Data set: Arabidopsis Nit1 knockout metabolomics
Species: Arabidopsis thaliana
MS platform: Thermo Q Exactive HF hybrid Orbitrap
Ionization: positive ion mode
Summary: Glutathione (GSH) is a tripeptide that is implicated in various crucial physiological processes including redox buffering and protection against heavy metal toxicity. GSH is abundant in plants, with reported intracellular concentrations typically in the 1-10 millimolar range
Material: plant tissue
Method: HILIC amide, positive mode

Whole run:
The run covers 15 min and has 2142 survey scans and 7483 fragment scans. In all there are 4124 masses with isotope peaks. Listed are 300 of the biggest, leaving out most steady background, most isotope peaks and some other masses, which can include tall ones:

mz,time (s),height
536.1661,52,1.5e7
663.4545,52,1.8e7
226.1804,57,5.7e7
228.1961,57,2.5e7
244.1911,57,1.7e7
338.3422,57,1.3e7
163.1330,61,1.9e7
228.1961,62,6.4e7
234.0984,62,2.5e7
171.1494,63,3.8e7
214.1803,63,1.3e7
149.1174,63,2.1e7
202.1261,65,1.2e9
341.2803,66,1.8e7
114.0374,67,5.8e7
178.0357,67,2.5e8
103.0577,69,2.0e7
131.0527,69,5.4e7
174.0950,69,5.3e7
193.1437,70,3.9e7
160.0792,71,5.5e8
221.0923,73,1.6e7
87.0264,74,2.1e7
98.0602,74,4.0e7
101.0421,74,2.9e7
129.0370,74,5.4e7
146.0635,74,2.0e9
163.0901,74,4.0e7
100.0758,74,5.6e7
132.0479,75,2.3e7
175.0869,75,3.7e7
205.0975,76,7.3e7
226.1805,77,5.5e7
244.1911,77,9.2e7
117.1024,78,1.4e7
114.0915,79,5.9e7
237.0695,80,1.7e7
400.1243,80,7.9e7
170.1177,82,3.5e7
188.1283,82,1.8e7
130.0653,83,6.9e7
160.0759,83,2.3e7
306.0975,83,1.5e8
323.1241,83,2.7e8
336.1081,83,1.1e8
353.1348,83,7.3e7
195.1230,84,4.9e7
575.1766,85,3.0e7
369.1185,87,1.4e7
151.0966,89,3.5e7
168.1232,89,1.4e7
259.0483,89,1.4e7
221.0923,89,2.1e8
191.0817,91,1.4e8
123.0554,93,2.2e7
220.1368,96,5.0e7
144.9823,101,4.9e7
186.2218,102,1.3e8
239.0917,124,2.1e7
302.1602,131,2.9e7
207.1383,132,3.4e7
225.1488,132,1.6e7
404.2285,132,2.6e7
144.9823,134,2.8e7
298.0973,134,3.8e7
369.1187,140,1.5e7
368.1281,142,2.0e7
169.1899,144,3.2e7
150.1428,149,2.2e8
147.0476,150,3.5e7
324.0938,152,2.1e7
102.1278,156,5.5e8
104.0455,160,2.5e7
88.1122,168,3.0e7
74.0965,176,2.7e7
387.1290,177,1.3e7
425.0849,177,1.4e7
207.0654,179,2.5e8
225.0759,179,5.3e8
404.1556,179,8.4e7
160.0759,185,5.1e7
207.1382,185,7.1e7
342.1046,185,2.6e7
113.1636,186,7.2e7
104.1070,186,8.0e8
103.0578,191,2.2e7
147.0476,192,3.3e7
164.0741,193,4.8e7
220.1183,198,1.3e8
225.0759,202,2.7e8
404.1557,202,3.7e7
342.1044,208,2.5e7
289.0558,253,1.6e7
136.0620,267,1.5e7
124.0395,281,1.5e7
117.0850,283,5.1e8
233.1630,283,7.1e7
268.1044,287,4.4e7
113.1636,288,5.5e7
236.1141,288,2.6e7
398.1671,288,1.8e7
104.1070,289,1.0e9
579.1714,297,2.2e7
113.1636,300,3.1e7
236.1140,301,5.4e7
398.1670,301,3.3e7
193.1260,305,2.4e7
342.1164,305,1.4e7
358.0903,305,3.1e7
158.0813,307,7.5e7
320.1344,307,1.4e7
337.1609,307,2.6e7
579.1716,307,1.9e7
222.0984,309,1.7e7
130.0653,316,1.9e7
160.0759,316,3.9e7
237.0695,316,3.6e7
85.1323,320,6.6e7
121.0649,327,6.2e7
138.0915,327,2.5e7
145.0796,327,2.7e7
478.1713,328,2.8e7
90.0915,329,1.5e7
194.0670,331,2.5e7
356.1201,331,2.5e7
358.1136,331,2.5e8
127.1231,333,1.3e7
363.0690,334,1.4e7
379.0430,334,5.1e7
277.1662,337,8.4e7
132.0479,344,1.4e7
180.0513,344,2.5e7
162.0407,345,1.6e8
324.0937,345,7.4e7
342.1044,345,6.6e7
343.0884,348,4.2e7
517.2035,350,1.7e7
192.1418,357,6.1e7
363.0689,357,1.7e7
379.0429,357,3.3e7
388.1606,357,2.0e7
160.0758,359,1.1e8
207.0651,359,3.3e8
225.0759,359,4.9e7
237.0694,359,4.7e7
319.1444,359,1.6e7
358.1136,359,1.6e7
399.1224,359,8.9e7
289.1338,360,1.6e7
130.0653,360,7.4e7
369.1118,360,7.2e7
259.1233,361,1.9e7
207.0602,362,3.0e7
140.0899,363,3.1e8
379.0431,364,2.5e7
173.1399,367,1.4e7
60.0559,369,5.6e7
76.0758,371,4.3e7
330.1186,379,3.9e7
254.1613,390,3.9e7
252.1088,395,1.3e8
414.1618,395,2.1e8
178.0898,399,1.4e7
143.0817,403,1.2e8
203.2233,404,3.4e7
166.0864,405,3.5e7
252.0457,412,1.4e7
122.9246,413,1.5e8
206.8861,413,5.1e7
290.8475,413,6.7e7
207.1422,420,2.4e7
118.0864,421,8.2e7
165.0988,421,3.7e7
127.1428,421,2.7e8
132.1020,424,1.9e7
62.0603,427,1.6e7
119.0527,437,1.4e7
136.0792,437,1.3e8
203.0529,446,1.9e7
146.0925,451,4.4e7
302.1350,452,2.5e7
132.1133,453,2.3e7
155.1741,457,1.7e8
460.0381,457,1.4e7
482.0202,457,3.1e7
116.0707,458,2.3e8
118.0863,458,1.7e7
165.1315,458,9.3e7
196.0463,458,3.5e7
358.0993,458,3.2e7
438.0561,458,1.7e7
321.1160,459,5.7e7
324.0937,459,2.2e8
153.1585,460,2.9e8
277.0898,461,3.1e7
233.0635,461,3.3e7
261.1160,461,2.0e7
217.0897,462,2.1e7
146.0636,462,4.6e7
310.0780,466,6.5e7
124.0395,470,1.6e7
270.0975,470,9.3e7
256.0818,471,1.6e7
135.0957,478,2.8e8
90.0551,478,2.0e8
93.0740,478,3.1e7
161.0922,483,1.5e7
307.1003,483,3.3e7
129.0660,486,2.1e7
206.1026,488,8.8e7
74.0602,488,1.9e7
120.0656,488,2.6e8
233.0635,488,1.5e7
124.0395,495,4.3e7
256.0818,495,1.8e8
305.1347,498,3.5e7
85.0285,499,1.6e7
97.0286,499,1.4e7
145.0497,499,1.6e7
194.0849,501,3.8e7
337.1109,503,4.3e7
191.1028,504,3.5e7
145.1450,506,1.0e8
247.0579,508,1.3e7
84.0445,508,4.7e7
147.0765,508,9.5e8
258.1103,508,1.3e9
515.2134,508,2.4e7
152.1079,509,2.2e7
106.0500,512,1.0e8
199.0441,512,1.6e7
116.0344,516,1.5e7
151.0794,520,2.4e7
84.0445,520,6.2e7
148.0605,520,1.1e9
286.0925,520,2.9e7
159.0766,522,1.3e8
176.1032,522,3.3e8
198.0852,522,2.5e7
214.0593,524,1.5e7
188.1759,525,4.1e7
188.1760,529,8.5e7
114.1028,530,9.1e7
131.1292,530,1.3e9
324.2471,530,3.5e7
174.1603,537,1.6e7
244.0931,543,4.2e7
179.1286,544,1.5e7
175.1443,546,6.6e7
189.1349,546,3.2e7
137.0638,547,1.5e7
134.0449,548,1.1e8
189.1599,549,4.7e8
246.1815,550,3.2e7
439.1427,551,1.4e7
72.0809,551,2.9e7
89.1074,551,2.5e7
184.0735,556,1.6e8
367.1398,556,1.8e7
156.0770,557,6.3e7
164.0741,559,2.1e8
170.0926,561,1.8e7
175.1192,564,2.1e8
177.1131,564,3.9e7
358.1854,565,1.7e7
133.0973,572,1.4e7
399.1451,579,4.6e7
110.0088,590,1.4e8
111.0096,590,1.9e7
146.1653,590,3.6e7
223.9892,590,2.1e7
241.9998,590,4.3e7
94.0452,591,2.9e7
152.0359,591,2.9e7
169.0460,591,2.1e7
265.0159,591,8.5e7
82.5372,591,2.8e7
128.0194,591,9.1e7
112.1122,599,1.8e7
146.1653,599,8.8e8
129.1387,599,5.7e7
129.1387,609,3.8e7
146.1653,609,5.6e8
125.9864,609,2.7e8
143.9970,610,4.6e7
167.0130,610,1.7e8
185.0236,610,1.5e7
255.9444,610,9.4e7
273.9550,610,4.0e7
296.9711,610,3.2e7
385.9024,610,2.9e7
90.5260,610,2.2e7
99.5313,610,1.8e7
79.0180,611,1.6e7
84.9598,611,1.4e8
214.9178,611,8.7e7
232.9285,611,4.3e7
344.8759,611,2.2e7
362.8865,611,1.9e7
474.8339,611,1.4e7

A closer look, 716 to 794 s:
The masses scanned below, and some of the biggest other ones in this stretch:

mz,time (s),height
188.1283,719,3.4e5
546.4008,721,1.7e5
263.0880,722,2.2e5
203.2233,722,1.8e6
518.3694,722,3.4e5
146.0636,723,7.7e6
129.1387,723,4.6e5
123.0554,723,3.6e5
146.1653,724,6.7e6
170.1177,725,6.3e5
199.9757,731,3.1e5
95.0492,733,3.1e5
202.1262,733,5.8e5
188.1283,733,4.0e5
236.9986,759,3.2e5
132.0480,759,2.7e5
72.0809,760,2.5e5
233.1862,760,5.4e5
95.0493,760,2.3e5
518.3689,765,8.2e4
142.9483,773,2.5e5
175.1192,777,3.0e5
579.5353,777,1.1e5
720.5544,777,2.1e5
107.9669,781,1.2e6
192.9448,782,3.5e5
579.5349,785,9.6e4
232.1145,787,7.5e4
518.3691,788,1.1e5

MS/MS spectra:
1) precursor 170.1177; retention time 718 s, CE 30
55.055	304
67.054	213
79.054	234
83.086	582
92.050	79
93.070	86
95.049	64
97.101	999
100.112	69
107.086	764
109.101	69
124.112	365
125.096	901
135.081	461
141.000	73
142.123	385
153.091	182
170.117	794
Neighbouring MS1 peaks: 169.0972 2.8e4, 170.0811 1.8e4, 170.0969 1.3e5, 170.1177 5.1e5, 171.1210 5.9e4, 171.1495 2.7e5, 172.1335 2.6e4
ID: Composition C9H16NO2+; not identified further. Estimated probability 1.00.
Peak formulas, by exact mass: 55.055 = C4H7+ | 67.054 = C5H7+ | 79.054 = C6H7+ (loss of C3H9NO2) | 83.086 = C6H11+ (loss of C3H5NO2) | 92.050 = C6H6N+ | 93.070 = C7H9+ (loss of C2H7NO2) | 95.049 = C6H7O+ (loss of C3H9NO) | 97.101 = C7H13+ (loss of C2H3NO2) | 100.112 = C6H14N+ (loss of C3H2O2) | 107.086 = C8H11+ (loss of CH5NO2) | 109.101 = C8H13+ (loss of CH3NO2) | 124.112 = C8H14N+ (loss of CH2O2) | 125.096 = C8H13O+ (loss of CH3NO) | 135.081 = C9H11O+ (loss of H2O + NH3) | 142.123 = C8H16NO+ (loss of CO) | 153.091 = C9H13O2+ (loss of NH3) | 170.117 = C9H16NO2+ precursor

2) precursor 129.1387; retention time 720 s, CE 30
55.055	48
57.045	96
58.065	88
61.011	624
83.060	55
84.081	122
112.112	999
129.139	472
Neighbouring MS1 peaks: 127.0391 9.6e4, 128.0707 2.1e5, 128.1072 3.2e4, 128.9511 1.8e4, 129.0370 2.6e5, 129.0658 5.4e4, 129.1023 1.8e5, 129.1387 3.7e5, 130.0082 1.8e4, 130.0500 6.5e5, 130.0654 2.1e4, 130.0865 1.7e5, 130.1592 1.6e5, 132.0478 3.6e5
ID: Composition C7H17N2+; not identified further. Estimated probability 1.00. Class: Organonitrogen compounds. May be an in-source fragment.
Peak formulas, by exact mass: 55.055 = C4H7+ (loss of C3H10N2) | 57.045 = C2H5N2+ (loss of C5H12) | 58.065 = C3H8N+ (loss of C4H9N) | 84.081 = C5H10N+ (loss of C2H7N) | 112.112 = C7H14N+ (loss of NH3) | 129.139 = C7H17N2+ precursor

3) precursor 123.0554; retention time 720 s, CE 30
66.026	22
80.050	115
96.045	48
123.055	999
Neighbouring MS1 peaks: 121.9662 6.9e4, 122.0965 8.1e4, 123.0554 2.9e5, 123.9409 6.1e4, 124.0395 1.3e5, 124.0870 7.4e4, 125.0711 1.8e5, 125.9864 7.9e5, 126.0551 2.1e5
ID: Ion C6H7N2O+, likely [M+H]+ of C6H6N2O; structure open. Estimated probability 0.94.
Peak formulas, by exact mass: 80.050 = C5H6N+ (loss of HNCO) | 96.045 = C5H6NO+ (loss of HCN) | 123.055 = C6H7N2O+ precursor
Chance of each structure for C6H6N2O [M+H]+: Nicotinamide, NC(=O)c1cccnc1 0.48 | Isonicotinamide, NC(=O)c1ccncc1 0.19 | none of these 0.33

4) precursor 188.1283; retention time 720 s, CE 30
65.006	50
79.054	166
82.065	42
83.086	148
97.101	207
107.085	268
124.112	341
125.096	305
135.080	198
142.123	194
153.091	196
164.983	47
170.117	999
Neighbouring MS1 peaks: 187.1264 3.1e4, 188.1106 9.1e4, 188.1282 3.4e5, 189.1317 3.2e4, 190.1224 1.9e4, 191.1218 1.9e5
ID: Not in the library, but it fragments like Azelaic acid (O=C(O)CCCCCCCC(=O)O) offset by -0.9840 = +HN -O. (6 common, 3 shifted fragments) So [M+H]+ of C9H17NO3. The formula is firmer than the structure.
Peak formulas, by exact mass: 79.054 = C6H7+ | 82.065 = C5H8N+ | 83.086 = C6H11+ | 97.101 = C7H13+ (loss of C2H5NO3) | 107.085 = C8H11+ | 124.112 = C8H14N+ (loss of CH2O2 + H2O) | 125.096 = C8H13O+ (loss of CH5NO2) | 135.080 = C9H11O+ (loss of 2 H2O + NH3) | 142.123 = C8H16NO+ (loss of CH2O2) | 153.091 = C9H13O2+ (loss of H2O + NH3) | 170.117 = C9H16NO2+ (loss of H2O)

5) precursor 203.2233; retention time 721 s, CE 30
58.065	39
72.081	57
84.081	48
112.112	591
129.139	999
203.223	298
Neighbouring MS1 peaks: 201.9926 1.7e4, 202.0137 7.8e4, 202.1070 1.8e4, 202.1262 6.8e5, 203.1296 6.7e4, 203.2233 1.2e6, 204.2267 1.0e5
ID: [M+H]+, C10H26N4, C(CN)CNCCCCNCCCN, Spermine [level 2] No standard was run, so an isomer is possible.
Peak formulas, by exact mass: 58.065 = C3H8N+ | 72.081 = C4H10N+ | 84.081 = C5H10N+ | 129.139 = C7H17N2+ (*CCCCNCCCN) | 203.223 = C10H27N4+ precursor

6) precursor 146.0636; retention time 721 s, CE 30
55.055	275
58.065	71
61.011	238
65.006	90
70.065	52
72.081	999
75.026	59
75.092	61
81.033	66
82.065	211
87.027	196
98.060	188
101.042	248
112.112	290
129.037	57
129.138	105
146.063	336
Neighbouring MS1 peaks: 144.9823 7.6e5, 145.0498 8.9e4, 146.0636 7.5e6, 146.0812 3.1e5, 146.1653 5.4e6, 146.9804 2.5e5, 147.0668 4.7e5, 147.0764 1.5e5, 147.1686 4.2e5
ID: Composition C6H12NOS+; not identified further. Estimated probability 1.00.
Peak formulas, by exact mass: 55.055 = C4H7+ (loss of C2H5NOS) | 58.065 = C3H8N+ (loss of C3H4OS) | 61.011 = C2H5S+ (loss of C4H7NO) | 65.006 = CH5OS+ (loss of C5H7N) | 70.065 = C4H8N+ (loss of C2H4OS) | 72.081 = C4H10N+ (loss of C2H2OS) | 75.026 = C3H7S+ (loss of C3H5NO) | 81.033 = C5H5O+ | 82.065 = C5H8N+ (loss of CH4OS) | 87.027 = C4H7S+ (loss of C2H5NO) | 98.060 = C5H8NO+ (loss of CH4S) | 101.042 = C5H9S+ (loss of CH3NO) | 129.037 = C6H9OS+ (loss of NH3) | 146.063 = C6H12NOS+ precursor

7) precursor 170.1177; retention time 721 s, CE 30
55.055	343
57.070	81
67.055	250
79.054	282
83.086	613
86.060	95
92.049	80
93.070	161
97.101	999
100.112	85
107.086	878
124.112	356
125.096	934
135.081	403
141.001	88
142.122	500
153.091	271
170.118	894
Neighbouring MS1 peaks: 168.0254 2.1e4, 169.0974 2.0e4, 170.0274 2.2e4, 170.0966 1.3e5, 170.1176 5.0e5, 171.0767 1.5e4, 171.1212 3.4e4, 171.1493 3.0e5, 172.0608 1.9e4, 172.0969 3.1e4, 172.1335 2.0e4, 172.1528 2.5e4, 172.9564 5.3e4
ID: Composition C9H16NO2+; not identified further. Estimated probability 1.00.
Peak formulas, by exact mass: 55.055 = C4H7+ | 57.070 = C4H9+ | 67.055 = C5H7+ | 79.054 = C6H7+ (loss of C3H9NO2) | 83.086 = C6H11+ (loss of C3H5NO2) | 86.060 = C4H8NO+ (loss of C5H8O) | 92.049 = C6H6N+ | 93.070 = C7H9+ (loss of C2H7NO2) | 97.101 = C7H13+ (loss of C2H3NO2) | 100.112 = C6H14N+ (loss of C3H2O2) | 107.086 = C8H11+ (loss of CH5NO2) | 124.112 = C8H14N+ (loss of CH2O2) | 125.096 = C8H13O+ (loss of CH3NO) | 135.081 = C9H11O+ (loss of H2O + NH3) | 142.122 = C8H16NO+ (loss of CO) | 153.091 = C9H13O2+ (loss of NH3) | 170.118 = C9H16NO2+ precursor

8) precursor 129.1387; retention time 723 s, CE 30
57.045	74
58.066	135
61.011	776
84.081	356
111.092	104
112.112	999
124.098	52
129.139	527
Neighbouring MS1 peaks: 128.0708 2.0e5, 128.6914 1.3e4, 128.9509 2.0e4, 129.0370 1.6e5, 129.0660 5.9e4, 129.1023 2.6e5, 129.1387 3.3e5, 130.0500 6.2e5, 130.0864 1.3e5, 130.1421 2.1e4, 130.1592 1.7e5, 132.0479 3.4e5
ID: Composition C7H17N2+; not identified further. May be an in-source fragment. Estimated probability 1.00.
Peak formulas, by exact mass: 57.045 = C2H5N2+ (loss of C5H12) | 58.066 = C3H8N+ (loss of C4H9N) | 84.081 = C5H10N+ (loss of C2H7N) | 112.112 = C7H14N+ (loss of NH3) | 129.139 = C7H17N2+ precursor

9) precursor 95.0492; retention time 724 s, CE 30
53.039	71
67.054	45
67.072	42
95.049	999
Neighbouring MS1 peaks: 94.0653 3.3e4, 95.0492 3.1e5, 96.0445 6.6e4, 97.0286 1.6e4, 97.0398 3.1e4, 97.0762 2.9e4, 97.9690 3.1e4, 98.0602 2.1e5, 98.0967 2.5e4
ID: Composition C6H7O+; not identified further. May be an in-source fragment. Estimated probability 0.98.
Peak formulas, by exact mass: 53.039 = C4H5+ (loss of C2H2O) | 67.054 = C5H7+ (loss of CO) | 95.049 = C6H7O+ precursor

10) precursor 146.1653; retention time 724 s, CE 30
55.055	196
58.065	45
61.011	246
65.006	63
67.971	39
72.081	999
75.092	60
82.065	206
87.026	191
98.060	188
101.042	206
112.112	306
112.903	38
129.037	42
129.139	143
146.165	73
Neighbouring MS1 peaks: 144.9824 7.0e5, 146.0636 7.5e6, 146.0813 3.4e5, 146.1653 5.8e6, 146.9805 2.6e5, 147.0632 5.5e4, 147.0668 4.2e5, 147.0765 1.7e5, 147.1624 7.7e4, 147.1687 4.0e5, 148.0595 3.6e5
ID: Neutral formula C7H19N3 ([M+H]+); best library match spermidine, SMILES NCCCCNCCCN.
Peak formulas, by exact mass: 55.055 = C4H7+ | 58.065 = C3H8N+ (loss of C4H12N2) | 72.081 = C4H10N+ (*CCCCN) | 75.092 = C3H11N2+ (loss of C4H9N) | 129.139 = C7H17N2+ (loss of NH3) | 146.165 = C7H20N3+ precursor

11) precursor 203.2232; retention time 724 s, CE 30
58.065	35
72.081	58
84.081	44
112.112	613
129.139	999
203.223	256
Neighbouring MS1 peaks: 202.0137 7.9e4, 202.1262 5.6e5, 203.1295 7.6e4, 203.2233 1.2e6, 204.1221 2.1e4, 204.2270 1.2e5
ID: Putatively Spermine (C10H26N4, [M+H]+): NCCCNCCCCNCCCN.
Peak formulas, by exact mass: 58.065 = C3H8N+ | 72.081 = C4H10N+ | 84.081 = C5H10N+ | 129.139 = C7H17N2+ (*CCCCNCCCN) | 203.223 = C10H27N4+ precursor

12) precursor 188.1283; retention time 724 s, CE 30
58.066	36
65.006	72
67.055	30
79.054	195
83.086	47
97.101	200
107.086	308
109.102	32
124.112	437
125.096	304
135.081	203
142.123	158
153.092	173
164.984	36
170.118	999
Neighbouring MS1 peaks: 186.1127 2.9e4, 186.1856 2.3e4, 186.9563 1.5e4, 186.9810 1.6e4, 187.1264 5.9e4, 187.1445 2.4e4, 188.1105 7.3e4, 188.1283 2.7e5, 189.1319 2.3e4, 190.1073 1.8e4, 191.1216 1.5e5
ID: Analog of Azelaic acid (O=C(O)CCCCCCCC(=O)O); mass difference -0.9840, +HN -O. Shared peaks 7, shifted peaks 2. That gives C9H17NO3 ([M+H]+). The formula is firmer than the structure.
Peak formulas, by exact mass: 67.055 = C5H7+ | 79.054 = C6H7+ | 83.086 = C6H11+ | 97.101 = C7H13+ (loss of C2H5NO3) | 107.086 = C8H11+ | 109.102 = C8H13+ (loss of CH5NO3) | 124.112 = C8H14N+ (loss of CH2O2 + H2O) | 125.096 = C8H13O+ (loss of CH5NO2) | 135.081 = C9H11O+ (loss of 2 H2O + NH3) | 142.123 = C8H16NO+ (loss of CH2O2) | 153.092 = C9H13O2+ (loss of H2O + NH3) | 170.118 = C9H16NO2+ (loss of H2O)

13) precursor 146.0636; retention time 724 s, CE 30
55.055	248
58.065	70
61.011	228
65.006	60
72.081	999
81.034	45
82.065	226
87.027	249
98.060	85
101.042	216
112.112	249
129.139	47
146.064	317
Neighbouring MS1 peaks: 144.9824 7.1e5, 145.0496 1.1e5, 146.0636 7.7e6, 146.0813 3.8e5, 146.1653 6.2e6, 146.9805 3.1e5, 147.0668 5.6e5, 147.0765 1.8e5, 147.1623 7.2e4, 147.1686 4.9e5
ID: Composition C6H12NOS+; not identified further. Estimated probability 1.00.
Peak formulas, by exact mass: 55.055 = C4H7+ (loss of C2H5NOS) | 58.065 = C3H8N+ (loss of C3H4OS) | 61.011 = C2H5S+ (loss of C4H7NO) | 65.006 = CH5OS+ (loss of C5H7N) | 72.081 = C4H10N+ (loss of C2H2OS) | 81.034 = C5H5O+ | 82.065 = C5H8N+ (loss of CH4OS) | 87.027 = C4H7S+ (loss of C2H5NO) | 98.060 = C5H8NO+ (loss of CH4S) | 101.042 = C5H9S+ (loss of CH3NO) | 146.064 = C6H12NOS+ precursor

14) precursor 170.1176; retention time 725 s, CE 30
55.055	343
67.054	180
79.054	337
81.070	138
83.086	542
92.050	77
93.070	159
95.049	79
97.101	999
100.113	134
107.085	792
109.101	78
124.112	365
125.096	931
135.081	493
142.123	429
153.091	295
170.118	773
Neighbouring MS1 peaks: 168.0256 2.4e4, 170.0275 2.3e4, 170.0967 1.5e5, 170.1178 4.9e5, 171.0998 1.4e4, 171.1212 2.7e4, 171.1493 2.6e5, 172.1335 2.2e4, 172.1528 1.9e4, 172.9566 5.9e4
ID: Composition C9H16NO2+; not identified further. Estimated probability 1.00.
Peak formulas, by exact mass: 55.055 = C4H7+ | 67.054 = C5H7+ | 79.054 = C6H7+ (loss of C3H9NO2) | 81.070 = C6H9+ (loss of C3H7NO2) | 83.086 = C6H11+ (loss of C3H5NO2) | 92.050 = C6H6N+ | 93.070 = C7H9+ (loss of C2H7NO2) | 95.049 = C6H7O+ (loss of C3H9NO) | 97.101 = C7H13+ (loss of C2H3NO2) | 100.113 = C6H14N+ (loss of C3H2O2) | 107.085 = C8H11+ (loss of CH5NO2) | 109.101 = C8H13+ (loss of CH3NO2) | 124.112 = C8H14N+ (loss of CH2O2) | 125.096 = C8H13O+ (loss of CH3NO) | 135.081 = C9H11O+ (loss of H2O + NH3) | 142.123 = C8H16NO+ (loss of CO) | 153.091 = C9H13O2+ (loss of NH3) | 170.118 = C9H16NO2+ precursor

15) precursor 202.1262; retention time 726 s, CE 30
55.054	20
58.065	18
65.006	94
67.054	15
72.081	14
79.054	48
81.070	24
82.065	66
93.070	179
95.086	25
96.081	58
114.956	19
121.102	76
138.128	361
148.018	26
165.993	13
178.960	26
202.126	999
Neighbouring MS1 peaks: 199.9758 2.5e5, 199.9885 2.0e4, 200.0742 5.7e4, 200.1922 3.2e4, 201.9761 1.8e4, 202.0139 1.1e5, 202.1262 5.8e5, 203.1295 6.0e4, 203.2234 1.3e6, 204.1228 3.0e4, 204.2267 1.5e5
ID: Formula C10H19NOS, ion [M+H]+. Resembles 9-methanesulfinylnonanenitrile (CS(=O)CCCCCCCCC#N) but not peak for peak; possibly an isomer.
Peak formulas, by exact mass: 79.054 = C6H7+ | 81.070 = C6H9+ | 82.065 = C5H8N+ | 93.070 = C7H9+ | 95.086 = C7H11+ | 96.081 = C6H10N+ | 121.102 = C9H13+ | 138.128 = C9H16N+ (loss of CH4OS) | 202.126 = C10H20NOS+ precursor

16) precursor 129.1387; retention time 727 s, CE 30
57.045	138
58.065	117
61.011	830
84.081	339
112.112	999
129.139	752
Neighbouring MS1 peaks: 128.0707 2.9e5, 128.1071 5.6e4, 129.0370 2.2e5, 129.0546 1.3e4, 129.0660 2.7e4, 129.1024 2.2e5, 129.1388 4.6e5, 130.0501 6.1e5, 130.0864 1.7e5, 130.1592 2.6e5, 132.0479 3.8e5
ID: Composition C7H17N2+; not identified further. May be an in-source fragment. Estimated probability 1.00.
Peak formulas, by exact mass: 57.045 = C2H5N2+ (loss of C5H12) | 58.065 = C3H8N+ (loss of C4H9N) | 84.081 = C5H10N+ (loss of C2H7N) | 112.112 = C7H14N+ (loss of NH3) | 129.139 = C7H17N2+ precursor

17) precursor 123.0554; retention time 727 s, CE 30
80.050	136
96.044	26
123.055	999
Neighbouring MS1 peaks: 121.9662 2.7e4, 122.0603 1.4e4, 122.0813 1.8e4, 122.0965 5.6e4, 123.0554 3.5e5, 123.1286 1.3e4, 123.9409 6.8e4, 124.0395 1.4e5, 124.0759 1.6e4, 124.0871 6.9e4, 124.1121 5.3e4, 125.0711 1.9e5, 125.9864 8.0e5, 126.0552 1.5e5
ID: C6H6N2O, seen as [M+H]+; assigned to Nicotinamide, NC(=O)c1cccnc1. Estimated probability 0.91.
Peak formulas, by exact mass: 80.050 = C5H6N+ (loss of HNCO) | 96.044 = C5H6NO+ (loss of HCN) | 123.055 = C6H7N2O+ precursor
Chance of each structure for C6H6N2O [M+H]+: Nicotinamide, NC(=O)c1cccnc1 0.91 | none of these 0.09

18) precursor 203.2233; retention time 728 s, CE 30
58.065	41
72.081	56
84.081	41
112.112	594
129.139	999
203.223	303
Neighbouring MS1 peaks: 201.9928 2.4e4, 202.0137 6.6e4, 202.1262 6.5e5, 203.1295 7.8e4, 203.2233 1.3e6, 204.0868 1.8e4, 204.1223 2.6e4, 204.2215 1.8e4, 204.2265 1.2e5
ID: C10H26N4, seen as [M+H]+. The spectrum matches Spermine, NCCCNCCCCNCCCN (MSI level 2). Regioisomers cannot be ruled out by MS2.
Peak formulas, by exact mass: 58.065 = C3H8N+ | 72.081 = C4H10N+ | 84.081 = C5H10N+ | 129.139 = C7H17N2+ (*CCCCNCCCN) | 203.223 = C10H27N4+ precursor

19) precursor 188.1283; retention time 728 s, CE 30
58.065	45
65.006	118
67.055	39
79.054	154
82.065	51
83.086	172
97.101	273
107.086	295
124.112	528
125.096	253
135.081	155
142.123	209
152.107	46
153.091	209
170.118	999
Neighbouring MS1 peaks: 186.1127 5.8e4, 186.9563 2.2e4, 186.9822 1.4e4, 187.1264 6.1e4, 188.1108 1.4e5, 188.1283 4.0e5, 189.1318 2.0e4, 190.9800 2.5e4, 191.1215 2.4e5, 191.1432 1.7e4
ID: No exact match. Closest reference: Azelaic acid, O=C(O)CCCCCCCC(=O)O ([M+H]+ 189.1121), shifted by -0.9840 (+HN -O). (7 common, 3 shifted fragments) Likely C9H17NO3, observed as [M+H]+. The scaffold is a hypothesis.
Peak formulas, by exact mass: 67.055 = C5H7+ | 79.054 = C6H7+ | 82.065 = C5H8N+ | 83.086 = C6H11+ | 97.101 = C7H13+ (loss of C2H5NO3) | 107.086 = C8H11+ | 124.112 = C8H14N+ (loss of CH2O2 + H2O) | 125.096 = C8H13O+ (loss of CH5NO2) | 135.081 = C9H11O+ (loss of 2 H2O + NH3) | 142.123 = C8H16NO+ (loss of CH2O2) | 152.107 = C9H14NO+ (loss of 2 H2O) | 153.091 = C9H13O2+ (loss of H2O + NH3) | 170.118 = C9H16NO2+ (loss of H2O)

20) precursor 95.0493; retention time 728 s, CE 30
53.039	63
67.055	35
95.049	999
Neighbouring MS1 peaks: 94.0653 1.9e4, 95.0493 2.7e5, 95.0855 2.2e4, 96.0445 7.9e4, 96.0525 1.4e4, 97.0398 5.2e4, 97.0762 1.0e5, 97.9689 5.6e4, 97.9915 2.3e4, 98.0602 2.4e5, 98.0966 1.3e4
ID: Composition C6H7O+; not identified further. May be an in-source fragment. Estimated probability 1.00.
Peak formulas, by exact mass: 53.039 = C4H5+ (loss of C2H2O) | 67.055 = C5H7+ (loss of CO) | 95.049 = C6H7O+ precursor

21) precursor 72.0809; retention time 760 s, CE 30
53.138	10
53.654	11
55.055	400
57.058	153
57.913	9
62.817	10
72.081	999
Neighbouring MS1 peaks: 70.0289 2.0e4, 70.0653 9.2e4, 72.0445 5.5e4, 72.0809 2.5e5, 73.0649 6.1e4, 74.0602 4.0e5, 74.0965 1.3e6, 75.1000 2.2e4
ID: Composition C4H10N+; not identified further. May be an in-source fragment. Estimated probability 1.00.
Peak formulas, by exact mass: 55.055 = C4H7+ (loss of NH3) | 72.081 = C4H10N+ precursor

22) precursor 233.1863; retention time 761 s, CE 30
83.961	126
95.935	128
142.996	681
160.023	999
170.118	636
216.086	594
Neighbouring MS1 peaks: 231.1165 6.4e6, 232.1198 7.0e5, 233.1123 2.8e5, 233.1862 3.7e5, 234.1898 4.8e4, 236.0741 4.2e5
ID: Best ion formula, uncertain: C11H25N2O3+. Some main peaks are unassigned, so the spectrum may be mixed.

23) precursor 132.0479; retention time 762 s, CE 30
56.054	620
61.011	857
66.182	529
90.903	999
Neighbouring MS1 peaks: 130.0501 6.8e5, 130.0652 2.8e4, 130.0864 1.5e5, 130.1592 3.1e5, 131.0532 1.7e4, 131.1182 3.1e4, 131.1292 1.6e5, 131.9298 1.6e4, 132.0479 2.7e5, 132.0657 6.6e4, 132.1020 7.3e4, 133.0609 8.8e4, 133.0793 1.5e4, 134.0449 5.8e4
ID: Best ion formula, uncertain: C5H10NOS+. Some main peaks are unassigned, so the spectrum may be mixed.

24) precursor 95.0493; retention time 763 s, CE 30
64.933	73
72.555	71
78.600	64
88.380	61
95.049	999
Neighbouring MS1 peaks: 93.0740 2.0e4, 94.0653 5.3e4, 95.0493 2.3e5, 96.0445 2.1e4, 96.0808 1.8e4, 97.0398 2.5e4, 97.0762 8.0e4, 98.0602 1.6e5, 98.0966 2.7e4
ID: Best ion formula, uncertain: C6H7O+. A better scan would help confirm this.

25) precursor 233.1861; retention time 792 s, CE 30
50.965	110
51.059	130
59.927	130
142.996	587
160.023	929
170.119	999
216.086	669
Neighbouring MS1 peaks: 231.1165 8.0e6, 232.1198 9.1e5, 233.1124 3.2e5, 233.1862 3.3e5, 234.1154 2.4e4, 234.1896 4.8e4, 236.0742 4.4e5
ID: Composition C11H25N2O3+; not identified further. A better scan would help confirm this. Some main peaks are unassigned, so the spectrum may be mixed. The spectrum may be mixed.

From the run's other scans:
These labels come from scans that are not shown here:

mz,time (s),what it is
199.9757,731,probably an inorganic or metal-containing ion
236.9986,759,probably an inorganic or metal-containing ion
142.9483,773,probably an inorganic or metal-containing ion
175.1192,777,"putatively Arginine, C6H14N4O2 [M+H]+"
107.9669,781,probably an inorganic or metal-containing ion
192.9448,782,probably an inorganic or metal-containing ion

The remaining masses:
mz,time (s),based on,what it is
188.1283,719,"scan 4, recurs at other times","probably C9H17NO3 [M+H]+ (perhaps background, or a peak's tail)"
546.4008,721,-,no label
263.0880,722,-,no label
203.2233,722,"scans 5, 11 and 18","putatively Spermine, C10H26N4 [M+H]+"
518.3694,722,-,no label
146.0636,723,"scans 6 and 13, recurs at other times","C6H12NOS+ (perhaps background, or a peak's tail)"
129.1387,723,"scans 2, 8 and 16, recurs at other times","C7H17N2+ (perhaps background, or a peak's tail)"
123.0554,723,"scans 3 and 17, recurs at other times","Nicotinamide, C6H6N2O [M+H]+ (perhaps background, or a peak's tail)"
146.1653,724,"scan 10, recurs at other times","putatively spermidine, C7H19N3 [M+H]+ (perhaps background, or a peak's tail)"
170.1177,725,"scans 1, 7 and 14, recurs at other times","C9H16NO2+ (perhaps background, or a peak's tail)"
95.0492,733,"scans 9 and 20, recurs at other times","C6H7O+ (perhaps background, or a peak's tail)"
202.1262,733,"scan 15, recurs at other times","tentatively 9-methanesulfinylnonanenitrile or an isomer, C10H19NOS [M+H]+ (perhaps background, or a peak's tail)"
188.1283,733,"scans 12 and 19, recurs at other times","probably C9H17NO3 [M+H]+ (perhaps background, or a peak's tail)"
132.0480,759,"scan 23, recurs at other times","tentatively C5H10NOS+ (the spectrum may be mixed) (perhaps background, or a peak's tail)"
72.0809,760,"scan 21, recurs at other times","C4H10N+ (perhaps background, or a peak's tail)"
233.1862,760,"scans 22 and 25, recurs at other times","tentatively C11H25N2O3+ (the spectrum may be mixed) (perhaps background, or a peak's tail)"
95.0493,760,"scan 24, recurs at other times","tentatively C6H7O+ (perhaps background, or a peak's tail)"
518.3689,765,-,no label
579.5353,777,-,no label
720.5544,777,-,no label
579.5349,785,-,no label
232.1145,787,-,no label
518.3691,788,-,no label